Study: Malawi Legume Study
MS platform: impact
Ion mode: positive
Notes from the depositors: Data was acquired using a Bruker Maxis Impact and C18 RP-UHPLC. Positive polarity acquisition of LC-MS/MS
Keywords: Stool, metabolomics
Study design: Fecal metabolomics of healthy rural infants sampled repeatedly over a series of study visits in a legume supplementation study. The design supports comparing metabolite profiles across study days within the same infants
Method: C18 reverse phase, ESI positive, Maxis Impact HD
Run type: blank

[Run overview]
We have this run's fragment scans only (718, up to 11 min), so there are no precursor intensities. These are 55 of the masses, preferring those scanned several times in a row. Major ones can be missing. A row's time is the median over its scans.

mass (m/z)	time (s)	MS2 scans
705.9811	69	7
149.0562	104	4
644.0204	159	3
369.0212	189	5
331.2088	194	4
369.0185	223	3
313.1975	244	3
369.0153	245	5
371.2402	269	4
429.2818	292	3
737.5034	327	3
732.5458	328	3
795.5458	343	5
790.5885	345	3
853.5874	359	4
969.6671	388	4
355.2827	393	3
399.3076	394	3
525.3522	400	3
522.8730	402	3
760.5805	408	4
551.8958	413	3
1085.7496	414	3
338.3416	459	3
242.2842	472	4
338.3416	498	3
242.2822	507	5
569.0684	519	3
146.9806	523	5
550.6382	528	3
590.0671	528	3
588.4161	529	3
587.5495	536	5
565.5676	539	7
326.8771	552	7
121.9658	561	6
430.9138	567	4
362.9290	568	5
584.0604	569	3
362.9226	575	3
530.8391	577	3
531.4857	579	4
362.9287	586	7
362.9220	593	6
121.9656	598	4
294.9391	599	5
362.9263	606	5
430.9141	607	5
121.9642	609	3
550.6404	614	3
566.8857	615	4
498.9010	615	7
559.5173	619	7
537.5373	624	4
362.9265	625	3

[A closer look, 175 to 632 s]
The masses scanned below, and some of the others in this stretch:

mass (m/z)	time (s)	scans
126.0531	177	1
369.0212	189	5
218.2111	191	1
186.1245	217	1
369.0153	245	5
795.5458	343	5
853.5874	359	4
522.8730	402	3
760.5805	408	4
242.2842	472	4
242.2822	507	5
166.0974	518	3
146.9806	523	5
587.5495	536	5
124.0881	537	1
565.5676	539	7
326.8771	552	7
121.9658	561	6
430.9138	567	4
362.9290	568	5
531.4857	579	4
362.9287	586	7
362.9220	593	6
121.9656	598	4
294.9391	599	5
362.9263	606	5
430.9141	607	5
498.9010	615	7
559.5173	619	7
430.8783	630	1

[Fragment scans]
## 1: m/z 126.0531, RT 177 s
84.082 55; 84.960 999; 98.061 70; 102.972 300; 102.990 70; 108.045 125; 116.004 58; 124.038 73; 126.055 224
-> Unassigned.

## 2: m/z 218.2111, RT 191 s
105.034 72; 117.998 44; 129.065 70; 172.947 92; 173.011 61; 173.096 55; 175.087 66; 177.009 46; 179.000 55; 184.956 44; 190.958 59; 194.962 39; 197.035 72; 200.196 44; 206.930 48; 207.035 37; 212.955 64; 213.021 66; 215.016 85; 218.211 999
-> Tentative composition C12H28NO2+. This scan alone may not settle the call.

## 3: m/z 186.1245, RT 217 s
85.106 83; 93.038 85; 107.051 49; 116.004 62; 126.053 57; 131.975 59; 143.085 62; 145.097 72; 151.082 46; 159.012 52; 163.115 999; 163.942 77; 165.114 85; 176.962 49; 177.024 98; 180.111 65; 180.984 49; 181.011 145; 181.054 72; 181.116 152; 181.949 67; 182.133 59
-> Low-mass fragments fit 145.097 C6H13N2O2+.

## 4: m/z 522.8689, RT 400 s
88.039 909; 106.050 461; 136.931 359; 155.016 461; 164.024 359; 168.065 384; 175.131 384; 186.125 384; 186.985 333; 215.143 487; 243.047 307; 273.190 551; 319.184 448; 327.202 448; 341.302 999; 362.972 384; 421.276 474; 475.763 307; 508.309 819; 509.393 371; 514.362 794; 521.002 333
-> Low-mass fragments fit 106.050 C3H8NO3+, 88.039 C3H6NO2+.

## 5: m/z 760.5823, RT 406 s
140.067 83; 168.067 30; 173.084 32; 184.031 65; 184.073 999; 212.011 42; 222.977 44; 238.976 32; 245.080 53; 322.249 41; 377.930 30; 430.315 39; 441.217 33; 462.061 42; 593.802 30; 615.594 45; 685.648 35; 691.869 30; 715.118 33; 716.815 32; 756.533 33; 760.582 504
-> PC 34:1, C42H82NO8P, [M+H]+; phosphatidylcholine by its class-specific fragments.
Peaks:
184.073 C5H15NO4P+
212.011 C8H7NO4P+
322.249 C16H37NO3P+
615.594 C38H79O5+
760.582 C42H83NO8P+ (precursor)

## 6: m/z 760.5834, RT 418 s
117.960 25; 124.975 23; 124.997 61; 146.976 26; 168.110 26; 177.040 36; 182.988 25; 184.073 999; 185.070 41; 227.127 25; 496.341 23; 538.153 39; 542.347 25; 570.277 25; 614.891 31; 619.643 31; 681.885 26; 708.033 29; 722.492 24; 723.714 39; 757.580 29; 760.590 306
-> phosphatidylcholine; PC 34:1; C42H82NO8P; [M+H]+.
Peaks:
184.073 C5H15NO4P+
760.590 C42H83NO8P+ (precursor)

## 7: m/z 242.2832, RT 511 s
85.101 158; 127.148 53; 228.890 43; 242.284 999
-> Ion formula C16H36N+; adduct and structure open. Confidence 1.00. Likely class: Organonitrogen compounds.
Peaks:
85.101 C6H13+
127.148 C9H19+
242.284 C16H36N+ (precursor)

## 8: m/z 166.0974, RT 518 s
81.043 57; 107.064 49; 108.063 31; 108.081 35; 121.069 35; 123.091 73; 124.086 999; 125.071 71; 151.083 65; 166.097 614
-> Ion C8H12N3O+, likely [M+H]+ of C8H11N3O; structure open. Confidence 0.95.
Peaks:
123.091 C7H11N2+ (HNCO lost)
124.086 C6H10N3+ (C2H2O lost)
125.071 C6H9N2O+ (C2H3N lost)
166.097 C8H12N3O+ (precursor)

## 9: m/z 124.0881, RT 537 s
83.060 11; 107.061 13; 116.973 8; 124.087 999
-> Ion formula C6H10N3+; adduct and structure open. Confidence 0.92.
Peaks:
83.060 C4H7N2+ (C2H3N lost)
107.061 C6H7N2+ (NH3 lost)
124.087 C6H10N3+ (precursor)

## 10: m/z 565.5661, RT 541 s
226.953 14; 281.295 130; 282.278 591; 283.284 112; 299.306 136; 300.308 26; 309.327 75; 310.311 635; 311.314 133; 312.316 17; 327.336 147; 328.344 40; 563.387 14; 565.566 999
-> [M+H]+ of C36H72N2O2; probably N-[2-(hexadecanoylamino)ethyl]octadecanamide, CCCCCCCCCCCCCCCCCC(=O)NCCNC(=O)CCCCCCCCCCCCCCC or a near isomer. Confidence 0.73. Likely class: Fatty Acyls.
Peaks:
281.295 C18H37N2+
282.278 C18H36NO+
299.306 C18H39N2O+
309.327 C20H41N2+
310.311 C20H40NO+
327.336 C20H43N2O+
565.566 C36H73N2O2+ (precursor)

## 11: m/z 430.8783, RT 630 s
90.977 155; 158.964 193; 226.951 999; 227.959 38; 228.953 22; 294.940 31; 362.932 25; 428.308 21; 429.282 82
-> Likely inorganic or metal-containing ion. Confidence 0.80.

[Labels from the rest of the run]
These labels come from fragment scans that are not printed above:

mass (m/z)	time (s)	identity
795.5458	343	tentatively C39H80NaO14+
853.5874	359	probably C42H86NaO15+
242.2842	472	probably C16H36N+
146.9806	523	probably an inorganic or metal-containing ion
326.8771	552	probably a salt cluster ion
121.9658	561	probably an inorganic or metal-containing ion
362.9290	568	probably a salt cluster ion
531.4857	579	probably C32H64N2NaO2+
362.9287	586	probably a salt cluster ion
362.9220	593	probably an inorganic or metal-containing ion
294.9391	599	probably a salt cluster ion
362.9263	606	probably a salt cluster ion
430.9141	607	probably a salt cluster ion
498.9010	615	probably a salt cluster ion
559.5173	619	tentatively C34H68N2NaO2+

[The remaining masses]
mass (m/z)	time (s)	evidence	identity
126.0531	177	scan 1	unknown
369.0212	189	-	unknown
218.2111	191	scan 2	tentatively C12H28NO2+
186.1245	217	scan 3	unknown
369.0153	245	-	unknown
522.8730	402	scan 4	unknown
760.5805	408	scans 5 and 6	PC 34:1, C42H82NO8P [M+H]+
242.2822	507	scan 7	C16H36N+
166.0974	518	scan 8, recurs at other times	probably C8H11N3O [M+H]+ (perhaps background, or a peak's tail)
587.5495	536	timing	probably [M+Na]+ of the molecule that gives 565.5676 (likely N-[2-(hexadecanoylamino)ethyl]octadecanamide or an isomer), usually a lab contaminant
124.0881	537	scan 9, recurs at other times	C6H10N3+ (perhaps background, or a peak's tail)
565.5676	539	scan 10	likely N-[2-(hexadecanoylamino)ethyl]octadecanamide or an isomer, C36H72N2O2 [M+H]+, usually a lab contaminant
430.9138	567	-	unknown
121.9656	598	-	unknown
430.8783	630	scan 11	probably an inorganic or metal-containing ion

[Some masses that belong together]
- At 539 s, 2 masses probably come from one molecule, likely N-[2-(hexadecanoylamino)ethyl]octadecanamide or an isomer (C36H72N2O2), usually a lab contaminant: 565.5676 [M+H]+ and 587.5495 [M+Na]+.